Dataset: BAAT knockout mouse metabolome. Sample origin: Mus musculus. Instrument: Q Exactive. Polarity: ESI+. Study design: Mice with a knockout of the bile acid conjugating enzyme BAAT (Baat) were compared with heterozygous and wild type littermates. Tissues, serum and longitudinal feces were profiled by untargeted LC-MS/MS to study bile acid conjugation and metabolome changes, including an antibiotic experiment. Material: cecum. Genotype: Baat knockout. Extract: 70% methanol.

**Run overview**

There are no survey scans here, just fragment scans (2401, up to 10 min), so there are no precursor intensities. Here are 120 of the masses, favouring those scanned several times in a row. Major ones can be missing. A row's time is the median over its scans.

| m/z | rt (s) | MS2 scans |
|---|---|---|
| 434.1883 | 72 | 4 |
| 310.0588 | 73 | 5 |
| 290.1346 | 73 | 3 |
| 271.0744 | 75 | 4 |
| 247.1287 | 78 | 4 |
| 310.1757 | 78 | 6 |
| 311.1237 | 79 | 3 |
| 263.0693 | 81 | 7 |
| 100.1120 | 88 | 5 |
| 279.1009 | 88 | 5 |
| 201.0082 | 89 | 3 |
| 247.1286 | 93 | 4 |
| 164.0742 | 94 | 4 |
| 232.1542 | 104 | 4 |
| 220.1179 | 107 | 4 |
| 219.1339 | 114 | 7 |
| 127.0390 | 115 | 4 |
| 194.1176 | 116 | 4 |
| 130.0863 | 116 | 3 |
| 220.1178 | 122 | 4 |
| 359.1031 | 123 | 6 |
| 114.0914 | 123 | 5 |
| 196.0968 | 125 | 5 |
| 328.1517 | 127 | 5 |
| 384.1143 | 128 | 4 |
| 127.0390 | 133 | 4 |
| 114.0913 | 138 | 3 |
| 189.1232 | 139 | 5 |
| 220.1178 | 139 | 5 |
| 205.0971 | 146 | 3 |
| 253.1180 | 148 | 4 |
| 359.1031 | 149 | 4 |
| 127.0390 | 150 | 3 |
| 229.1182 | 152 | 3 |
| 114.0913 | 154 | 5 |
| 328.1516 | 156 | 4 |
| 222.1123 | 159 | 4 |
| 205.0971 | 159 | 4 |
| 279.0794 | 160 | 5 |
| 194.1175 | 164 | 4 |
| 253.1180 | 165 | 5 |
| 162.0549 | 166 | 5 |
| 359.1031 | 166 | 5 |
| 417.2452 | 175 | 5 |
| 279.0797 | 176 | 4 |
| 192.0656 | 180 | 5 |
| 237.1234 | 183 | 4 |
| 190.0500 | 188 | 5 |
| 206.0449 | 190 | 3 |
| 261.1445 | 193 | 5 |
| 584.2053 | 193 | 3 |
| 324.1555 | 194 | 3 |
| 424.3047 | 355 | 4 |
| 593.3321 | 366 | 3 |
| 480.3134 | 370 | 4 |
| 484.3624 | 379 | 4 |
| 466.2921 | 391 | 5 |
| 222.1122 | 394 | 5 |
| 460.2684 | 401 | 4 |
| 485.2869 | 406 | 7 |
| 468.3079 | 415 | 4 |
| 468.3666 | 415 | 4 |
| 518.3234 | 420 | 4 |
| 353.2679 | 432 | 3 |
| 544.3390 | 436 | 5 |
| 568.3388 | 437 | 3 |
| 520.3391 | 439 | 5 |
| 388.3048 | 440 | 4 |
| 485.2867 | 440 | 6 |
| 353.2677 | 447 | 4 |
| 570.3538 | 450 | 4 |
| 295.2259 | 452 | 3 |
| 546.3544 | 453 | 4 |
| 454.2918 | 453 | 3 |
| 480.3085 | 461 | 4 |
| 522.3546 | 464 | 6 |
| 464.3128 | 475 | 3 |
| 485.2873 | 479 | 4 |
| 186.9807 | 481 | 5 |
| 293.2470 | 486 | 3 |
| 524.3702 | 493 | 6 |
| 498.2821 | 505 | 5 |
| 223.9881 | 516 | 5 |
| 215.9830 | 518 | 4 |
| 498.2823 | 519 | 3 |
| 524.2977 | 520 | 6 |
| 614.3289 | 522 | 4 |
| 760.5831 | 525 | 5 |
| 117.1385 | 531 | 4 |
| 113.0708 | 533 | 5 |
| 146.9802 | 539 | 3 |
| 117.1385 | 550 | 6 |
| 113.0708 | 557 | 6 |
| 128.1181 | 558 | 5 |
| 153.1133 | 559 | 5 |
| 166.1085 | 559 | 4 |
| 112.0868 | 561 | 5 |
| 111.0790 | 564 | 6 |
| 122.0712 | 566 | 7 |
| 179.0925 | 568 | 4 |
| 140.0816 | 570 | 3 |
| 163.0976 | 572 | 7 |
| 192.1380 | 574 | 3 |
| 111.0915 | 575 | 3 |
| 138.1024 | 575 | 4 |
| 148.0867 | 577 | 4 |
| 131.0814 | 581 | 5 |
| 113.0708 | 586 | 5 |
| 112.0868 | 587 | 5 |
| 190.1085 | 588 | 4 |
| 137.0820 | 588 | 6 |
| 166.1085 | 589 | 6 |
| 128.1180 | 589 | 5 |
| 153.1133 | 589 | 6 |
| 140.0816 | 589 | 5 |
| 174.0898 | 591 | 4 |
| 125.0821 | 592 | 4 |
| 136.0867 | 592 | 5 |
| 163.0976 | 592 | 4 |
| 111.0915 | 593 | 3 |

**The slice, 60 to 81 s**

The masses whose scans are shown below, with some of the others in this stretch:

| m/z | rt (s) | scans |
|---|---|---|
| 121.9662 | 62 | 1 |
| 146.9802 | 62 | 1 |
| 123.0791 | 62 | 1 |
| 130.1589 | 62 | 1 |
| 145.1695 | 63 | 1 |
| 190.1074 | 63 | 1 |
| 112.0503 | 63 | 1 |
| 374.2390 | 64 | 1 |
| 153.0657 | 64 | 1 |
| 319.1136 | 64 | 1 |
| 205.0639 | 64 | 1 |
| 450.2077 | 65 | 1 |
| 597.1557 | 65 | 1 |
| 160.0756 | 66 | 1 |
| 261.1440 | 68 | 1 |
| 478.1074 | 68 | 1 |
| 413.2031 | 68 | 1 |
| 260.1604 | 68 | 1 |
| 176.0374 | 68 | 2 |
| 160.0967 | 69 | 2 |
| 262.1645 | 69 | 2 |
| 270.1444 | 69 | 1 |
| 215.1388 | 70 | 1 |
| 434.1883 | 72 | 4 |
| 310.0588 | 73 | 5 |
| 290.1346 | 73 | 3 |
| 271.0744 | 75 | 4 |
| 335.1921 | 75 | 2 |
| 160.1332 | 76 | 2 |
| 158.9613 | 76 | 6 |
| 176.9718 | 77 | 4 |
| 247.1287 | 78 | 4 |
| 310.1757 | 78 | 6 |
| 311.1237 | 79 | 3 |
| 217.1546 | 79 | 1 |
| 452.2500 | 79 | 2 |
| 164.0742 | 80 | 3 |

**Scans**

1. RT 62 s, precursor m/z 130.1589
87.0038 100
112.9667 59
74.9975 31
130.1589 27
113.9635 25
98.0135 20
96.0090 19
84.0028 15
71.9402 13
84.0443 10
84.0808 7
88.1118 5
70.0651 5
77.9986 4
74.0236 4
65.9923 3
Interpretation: Ion formula probably C8H20N+. This scan alone may not settle the call. Some main peaks are unassigned, so the spectrum may be mixed.

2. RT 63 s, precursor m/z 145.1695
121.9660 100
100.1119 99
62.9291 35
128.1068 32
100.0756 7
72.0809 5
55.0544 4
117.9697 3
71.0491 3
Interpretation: Ion formula probably C8H21N2+. Some main peaks are unassigned, so the spectrum may be mixed.

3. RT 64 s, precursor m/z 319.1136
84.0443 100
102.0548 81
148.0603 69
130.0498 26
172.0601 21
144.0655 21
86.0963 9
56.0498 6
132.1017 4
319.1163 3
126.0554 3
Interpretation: Tentatively CC(=O)NC(CCC(=O)O)C(=O)NC(CCC(=O)O)C(=O)O or a related isomer (C12H18N2O8, [M+H]+). Confidence 0.68. Class: Carboxylic acids and derivatives.
Annotated peaks: m/z 319.1163 C12H19N2O8+ (precursor); m/z 172.0601 C7H10NO4+; m/z 148.0603 C5H10NO4+; m/z 144.0655 C6H10NO3+; m/z 130.0498 C5H8NO3+; m/z 102.0548 C4H8NO2+; m/z 86.0963 C5H12N+; m/z 84.0443 C4H6NO+; m/z 56.0498 C3H6N+

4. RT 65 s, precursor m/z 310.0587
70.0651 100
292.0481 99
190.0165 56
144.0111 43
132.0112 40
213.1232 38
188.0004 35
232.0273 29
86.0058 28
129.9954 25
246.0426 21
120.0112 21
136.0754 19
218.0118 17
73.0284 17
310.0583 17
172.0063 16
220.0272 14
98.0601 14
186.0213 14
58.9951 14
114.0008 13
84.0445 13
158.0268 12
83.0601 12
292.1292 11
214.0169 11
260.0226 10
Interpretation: Likely formula C10H15NO8S ([M+H]+, ion C10H16NO8S+). This scan alone may not settle the call. Confidence 0.87.
Annotated peaks: m/z 310.0583 C10H16NO8S+ (precursor); m/z 292.0481 C10H14NO7S+ (loss of H2O); m/z 260.0226 C9H10NO6S+; m/z 246.0426 C9H12NO5S+ (loss of CH2O2 + H2O); m/z 232.0273 C8H10NO5S+ (loss of C2H6O3); m/z 220.0272 C7H10NO5S+ (loss of C3H6O3); m/z 218.0118 C7H8NO5S+ (loss of C3H8O3); m/z 214.0169 C8H8NO4S+; m/z 190.0165 C6H8NO4S+; m/z 188.0004 C6H6NO4S+; m/z 186.0213 C7H8NO3S+; m/z 172.0063 C6H6NO3S+; m/z 158.0268 C6H8NO2S+; m/z 144.0111 C5H6NO2S+; m/z 136.0754 C8H10NO+; m/z 132.0112 C4H6NO2S+; m/z 129.9954 C4H4NO2S+; m/z 120.0112 C3H6NO2S+; m/z 114.0008 C4H4NOS+; m/z 98.0601 C5H8NO+; m/z 86.0058 C3H4NS+; m/z 84.0445 C4H6NO+; m/z 73.0284 C3H5O2+; m/z 70.0651 C4H8N+; m/z 58.9951 C2H3S+

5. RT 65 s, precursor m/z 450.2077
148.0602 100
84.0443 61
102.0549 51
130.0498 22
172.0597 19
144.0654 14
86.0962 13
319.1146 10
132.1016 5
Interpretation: Ion formula probably C18H32N3O10+. Another ion of the same compound would help confirm this. Confidence 0.55.
Annotated peaks: m/z 319.1146 C12H19N2O8+; m/z 172.0597 C7H10NO4+; m/z 148.0602 C5H10NO4+; m/z 144.0654 C6H10NO3+; m/z 132.1016 C6H14NO2+; m/z 130.0498 C5H8NO3+; m/z 102.0549 C4H8NO2+; m/z 86.0962 C5H12N+; m/z 84.0443 C4H6NO+

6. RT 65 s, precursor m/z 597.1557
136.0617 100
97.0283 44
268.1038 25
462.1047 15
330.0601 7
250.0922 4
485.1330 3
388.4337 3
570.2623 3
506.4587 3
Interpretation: Tentatively Nc1ncnc2c1ncn2C1OC(COP(=O)(O)OC2C(CO)OC(n3cnc4c(N)ncnc43)C2O)C(O)C1O or a related isomer (C20H25N10O10P, [M+H]+). Confidence 0.52. Class: Purine nucleotides.
Annotated peaks: m/z 136.0617 C5H6N5+; m/z 97.0283 C5H5O2+
Candidates for C20H25N10O10P [M+H]+, with the chance of each: Nc1ncnc2c1ncn2C1OC(COP(=O)(O)OC2C(CO)OC(n3cnc4c(N)ncnc43)C2O)C(O)C1O (32%); Nc1ncnc2c1ncn2C1OC(COP(=O)(O)OC2C(O)C(CO)OC2n2cnc3c(N)ncnc32)C(O)C1O (10%); Nc1ncnc2c1ncn2C1OC(COP(=O)(O)OCC2OC(n3cnc4c(N)ncnc43)C(O)C2O)C(O)C1O (4%); COC1OC(n2cnc3c(N)ncnc32)C(O)C1OP(=O)(O)OCC1OC(n2cnc3c(N)ncnc32)C(O)C1O (4%); other (50%)

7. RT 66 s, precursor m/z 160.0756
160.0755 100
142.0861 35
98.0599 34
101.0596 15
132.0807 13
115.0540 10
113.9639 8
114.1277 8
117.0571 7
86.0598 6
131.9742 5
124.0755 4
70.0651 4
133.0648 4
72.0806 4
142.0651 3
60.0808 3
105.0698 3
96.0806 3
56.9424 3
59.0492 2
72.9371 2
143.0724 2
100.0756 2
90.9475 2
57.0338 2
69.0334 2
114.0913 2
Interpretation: Composition C10H10NO+; not identified further.

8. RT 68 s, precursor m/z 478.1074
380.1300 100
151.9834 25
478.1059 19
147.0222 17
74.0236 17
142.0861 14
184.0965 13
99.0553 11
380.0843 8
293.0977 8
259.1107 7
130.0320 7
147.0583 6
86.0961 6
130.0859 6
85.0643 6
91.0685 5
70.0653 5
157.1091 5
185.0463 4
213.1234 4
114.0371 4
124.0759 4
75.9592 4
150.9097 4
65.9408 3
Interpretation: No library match. No confident formula. Neutral losses: H3PO4 to 380.1300. Fragments with one fitting formula: 142.0861 C7H12NO2+, 130.0859 C6H12NO2+, 99.0553 C4H7N2O+, 86.0961 C5H12N+, 74.0236 C2H4NO2+, 70.0653 C4H8N+.

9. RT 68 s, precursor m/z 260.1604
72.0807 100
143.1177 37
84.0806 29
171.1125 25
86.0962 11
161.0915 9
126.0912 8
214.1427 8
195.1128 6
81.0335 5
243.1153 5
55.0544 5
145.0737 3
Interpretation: Tentatively Val-Ala-Ala, CC(NC(=O)C(C)NC(=O)C(N)C(C)C)C(=O)O or a related isomer (C11H21N3O4, [M+H]+). Confidence 0.69. Class: Polypeptides.
Annotated peaks: m/z 195.1128 C10H15N2O2+; m/z 171.1125 C8H15N2O2+ (loss of C3H7NO2); m/z 161.0915 C6H13N2O3+ (loss of C5H9NO); m/z 143.1177 C7H15N2O+; m/z 126.0912 C7H12NO+; m/z 86.0962 C5H12N+; m/z 84.0806 C5H10N+; m/z 81.0335 C5H5O+; m/z 72.0807 C4H10N+; m/z 55.0544 C4H7+

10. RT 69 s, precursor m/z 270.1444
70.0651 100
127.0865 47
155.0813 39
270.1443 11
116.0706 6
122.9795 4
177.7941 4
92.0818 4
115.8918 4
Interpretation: [M+H]+ of C12H19N3O4; probably Gly-Pro-Pro, NCC(=O)N1CCCC1C(=O)N1CCCC1C(=O)O or a near isomer. Confidence 0.81. Class: Polypeptides.
Annotated peaks: m/z 270.1443 C12H20N3O4+ (precursor); m/z 155.0813 C7H11N2O2+; m/z 127.0865 C6H11N2O+; m/z 116.0706 C5H10NO2+; m/z 70.0651 C4H8N+

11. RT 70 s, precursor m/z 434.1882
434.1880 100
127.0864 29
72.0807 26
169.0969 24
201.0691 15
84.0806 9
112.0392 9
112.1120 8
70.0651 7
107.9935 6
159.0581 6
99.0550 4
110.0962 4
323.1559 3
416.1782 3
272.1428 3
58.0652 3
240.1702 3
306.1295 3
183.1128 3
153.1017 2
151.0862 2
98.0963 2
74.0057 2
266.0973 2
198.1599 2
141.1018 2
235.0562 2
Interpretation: Likely formula C17H31N5O4S2 ([M+H]+, ion C17H32N5O4S2+). Confidence 0.85. Class: Carboxylic acids and derivatives.
Annotated peaks: m/z 434.1880 C17H32N5O4S2+ (precursor); m/z 416.1782 C17H30N5O3S2+ (loss of H2O); m/z 323.1559 C12H27N4O2S2+; m/z 306.1295 C12H24N3O2S2+; m/z 272.1428 C12H22N3O2S+; m/z 240.1702 C12H22N3O2+; m/z 198.1599 C10H20N3O+; m/z 183.1128 C9H15N2O2+; m/z 169.0969 C8H13N2O2+; m/z 159.0581 C6H11N2OS+; m/z 153.1017 C8H13N2O+; m/z 151.0862 C8H11N2O+; m/z 141.1018 C7H13N2O+; m/z 127.0864 C6H11N2O+; m/z 112.1120 C7H14N+; m/z 112.0392 C5H6NO2+; m/z 110.0962 C7H12N+; m/z 107.9935 C2H6NS2+; m/z 99.0550 C4H7N2O+; m/z 98.0963 C6H12N+; m/z 84.0806 C5H10N+; m/z 74.0057 C2H4NS+; m/z 72.0807 C4H10N+; m/z 70.0651 C4H8N+; m/z 58.0652 C3H8N+

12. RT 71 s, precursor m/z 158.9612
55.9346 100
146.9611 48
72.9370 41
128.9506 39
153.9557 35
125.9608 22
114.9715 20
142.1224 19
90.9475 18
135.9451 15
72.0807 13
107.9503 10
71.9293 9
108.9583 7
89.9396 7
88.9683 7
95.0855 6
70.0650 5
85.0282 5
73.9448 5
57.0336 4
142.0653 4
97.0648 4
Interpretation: Reads as inorganic or metal-containing ion. Confidence 0.80.

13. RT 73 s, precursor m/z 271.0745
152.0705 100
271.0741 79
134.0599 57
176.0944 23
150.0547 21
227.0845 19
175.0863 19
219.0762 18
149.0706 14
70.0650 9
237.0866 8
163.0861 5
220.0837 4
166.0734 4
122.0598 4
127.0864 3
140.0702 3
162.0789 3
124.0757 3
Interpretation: Tentatively Cc1ncc(CO)c(C2NC(C(=O)O)CS2)c1O (C11H14N2O4S, [M+H]+). Confidence 0.56. Class: Carboxylic acids and derivatives.
Annotated peaks: m/z 271.0741 C11H15N2O4S+ (precursor); m/z 237.0866 C11H13N2O4+ (loss of H2S); m/z 227.0845 C10H15N2O2S+ (loss of CO2); m/z 219.0762 C11H11N2O3+; m/z 176.0944 C10H12N2O+•; m/z 175.0863 C10H11N2O+ (loss of CH4O3S); m/z 163.0861 C9H11N2O+; m/z 152.0705 C8H10NO2+; m/z 150.0547 C8H8NO2+; m/z 149.0706 C8H9N2O+; m/z 134.0599 C8H8NO+; m/z 70.0650 C4H8N+
Candidates for C11H14N2O4S [M+H]+, with the chance of each: Cc1ncc(CO)c(C2NC(C(=O)O)CS2)c1O (56%); Cc1ncc(CO)c(C=NC(CS)C(=O)O)c1O (in silico) (7%); other (37%)

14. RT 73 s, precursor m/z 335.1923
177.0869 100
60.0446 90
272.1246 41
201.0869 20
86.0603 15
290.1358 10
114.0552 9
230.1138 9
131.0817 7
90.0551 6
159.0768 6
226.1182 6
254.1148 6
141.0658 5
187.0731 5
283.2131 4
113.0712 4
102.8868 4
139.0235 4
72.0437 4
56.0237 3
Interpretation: Likely formula C13H23N3O6 ([M+NH4]+, ion C13H27N4O6+). Confidence 0.82.
Annotated peaks: m/z 272.1246 C11H18N3O5+; m/z 230.1138 C9H16N3O4+; m/z 226.1182 C10H16N3O3+; m/z 201.0869 C8H13N2O4+; m/z 177.0869 C6H13N2O4+; m/z 159.0768 C6H11N2O3+; m/z 141.0658 C6H9N2O2+; m/z 131.0817 C5H11N2O2+; m/z 114.0552 C5H8NO2+; m/z 113.0712 C5H9N2O+; m/z 90.0551 C3H8NO2+; m/z 86.0603 C4H8NO+; m/z 60.0446 C2H6NO+

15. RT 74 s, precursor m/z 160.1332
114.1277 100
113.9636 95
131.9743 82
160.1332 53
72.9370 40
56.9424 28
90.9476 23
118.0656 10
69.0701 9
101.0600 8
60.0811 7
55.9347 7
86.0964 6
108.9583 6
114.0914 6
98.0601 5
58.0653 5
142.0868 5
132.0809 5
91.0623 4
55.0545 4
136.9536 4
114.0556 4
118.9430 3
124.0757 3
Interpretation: Composition C8H18NO2+; not identified further. Some main peaks are unassigned, so the spectrum may be mixed.

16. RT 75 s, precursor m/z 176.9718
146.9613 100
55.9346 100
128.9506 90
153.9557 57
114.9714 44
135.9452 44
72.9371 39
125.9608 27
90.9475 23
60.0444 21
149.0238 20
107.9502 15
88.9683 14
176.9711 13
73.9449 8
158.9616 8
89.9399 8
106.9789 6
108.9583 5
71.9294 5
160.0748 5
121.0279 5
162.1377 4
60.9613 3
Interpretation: Reads as inorganic or metal-containing ion. Confidence 0.80.

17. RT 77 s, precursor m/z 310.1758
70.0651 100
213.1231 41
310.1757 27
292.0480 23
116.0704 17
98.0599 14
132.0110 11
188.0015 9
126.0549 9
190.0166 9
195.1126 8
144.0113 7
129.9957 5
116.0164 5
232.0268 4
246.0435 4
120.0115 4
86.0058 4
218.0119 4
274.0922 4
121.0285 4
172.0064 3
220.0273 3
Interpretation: [M+H]+ of C15H23N3O4; probably Pro-Pro-Pro, O=C(O)C1CCCN1C(=O)C1CCCN1C(=O)C1CCCN1 or a near isomer. Confidence 0.75. Class: Polypeptides.
Annotated peaks: m/z 310.1757 C15H24N3O4+ (precursor); m/z 213.1231 C10H17N2O3+ (loss of C5H7NO); m/z 195.1126 C10H15N2O2+; m/z 126.0549 C6H8NO2+; m/z 116.0704 C5H10NO2+; m/z 98.0599 C5H8NO+; m/z 70.0651 C4H8N+

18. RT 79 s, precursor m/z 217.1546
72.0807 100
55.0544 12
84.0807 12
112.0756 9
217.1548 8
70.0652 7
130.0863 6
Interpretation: Likely formula C10H20N2O3 ([M+H]+, ion C10H21N2O3+). Confidence 0.86.
Annotated peaks: m/z 217.1548 C10H21N2O3+ (precursor); m/z 130.0863 C6H12NO2+ (loss of C4H9NO); m/z 112.0756 C6H10NO+; m/z 84.0807 C5H10N+; m/z 72.0807 C4H10N+; m/z 70.0652 C4H8N+; m/z 55.0544 C4H7+
Candidates for C10H20N2O3 [M+H]+, with the chance of each: Valylvaline, CC(C)C(N)C(=O)NC(C(=O)O)C(C)C (25%); other (75%)

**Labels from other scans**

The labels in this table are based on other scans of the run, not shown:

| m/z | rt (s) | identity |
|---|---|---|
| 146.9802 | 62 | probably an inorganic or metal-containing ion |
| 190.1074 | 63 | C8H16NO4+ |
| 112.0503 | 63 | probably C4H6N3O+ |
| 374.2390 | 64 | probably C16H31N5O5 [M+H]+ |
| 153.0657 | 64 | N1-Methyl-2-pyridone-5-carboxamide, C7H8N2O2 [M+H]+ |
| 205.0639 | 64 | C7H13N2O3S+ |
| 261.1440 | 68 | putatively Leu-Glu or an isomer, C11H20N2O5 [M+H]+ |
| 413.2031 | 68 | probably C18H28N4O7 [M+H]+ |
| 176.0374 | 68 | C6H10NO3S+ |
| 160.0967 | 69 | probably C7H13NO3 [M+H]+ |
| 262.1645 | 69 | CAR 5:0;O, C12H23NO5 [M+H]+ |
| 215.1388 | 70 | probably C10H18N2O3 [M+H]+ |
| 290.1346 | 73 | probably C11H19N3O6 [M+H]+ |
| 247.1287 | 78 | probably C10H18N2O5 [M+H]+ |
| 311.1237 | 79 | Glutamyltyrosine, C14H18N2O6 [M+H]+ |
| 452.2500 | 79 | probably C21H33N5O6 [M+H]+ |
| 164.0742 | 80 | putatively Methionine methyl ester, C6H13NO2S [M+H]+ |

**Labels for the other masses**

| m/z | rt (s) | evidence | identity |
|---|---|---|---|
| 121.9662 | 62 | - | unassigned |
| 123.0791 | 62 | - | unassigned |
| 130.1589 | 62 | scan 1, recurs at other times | tentatively C8H20N+ (the spectrum may be mixed) (perhaps background, or a peak's tail) |
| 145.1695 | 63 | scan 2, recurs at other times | tentatively C8H21N2+ (the spectrum may be mixed) (perhaps background, or a peak's tail) |
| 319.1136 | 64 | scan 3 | tentatively CC(=O)NC(CCC(=O)O)C(=O)NC(CCC(=O)O)C(=O)O or an isomer, C12H18N2O8 [M+H]+ |
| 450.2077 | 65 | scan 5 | tentatively C18H32N3O10+ |
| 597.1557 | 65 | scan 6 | tentatively Nc1ncnc2c1ncn2C1OC(COP(=O)(O)OC2C(CO)OC(n3cnc4c(N)ncnc43)C2O)C(O)C1O or an isomer, C20H25N10O10P [M+H]+ |
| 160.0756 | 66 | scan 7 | probably C10H10NO+ |
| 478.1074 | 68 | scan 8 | unassigned |
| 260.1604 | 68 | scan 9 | tentatively Val-Ala-Ala or an isomer, C11H21N3O4 [M+H]+ |
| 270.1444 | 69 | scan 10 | likely Gly-Pro-Pro or an isomer, C12H19N3O4 [M+H]+ |
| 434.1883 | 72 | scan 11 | probably C17H31N5O4S2 [M+H]+ |
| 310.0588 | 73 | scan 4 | probably C10H15NO8S [M+H]+ |
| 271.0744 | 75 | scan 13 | tentatively Cc1ncc(CO)c(C2NC(C(=O)O)CS2)c1O, C11H14N2O4S [M+H]+ |
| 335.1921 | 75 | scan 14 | probably C13H23N3O6 [M+NH4]+ |
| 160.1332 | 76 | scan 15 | probably C8H18NO2+ (the spectrum may be mixed) |
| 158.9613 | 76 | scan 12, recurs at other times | probably an inorganic or metal-containing ion (perhaps background, or a peak's tail) |
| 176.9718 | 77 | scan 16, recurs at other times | probably an inorganic or metal-containing ion (perhaps background, or a peak's tail) |
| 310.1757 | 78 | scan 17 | likely Pro-Pro-Pro or an isomer, C15H23N3O4 [M+H]+ |
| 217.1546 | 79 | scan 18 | probably C10H20N2O3 [M+H]+ |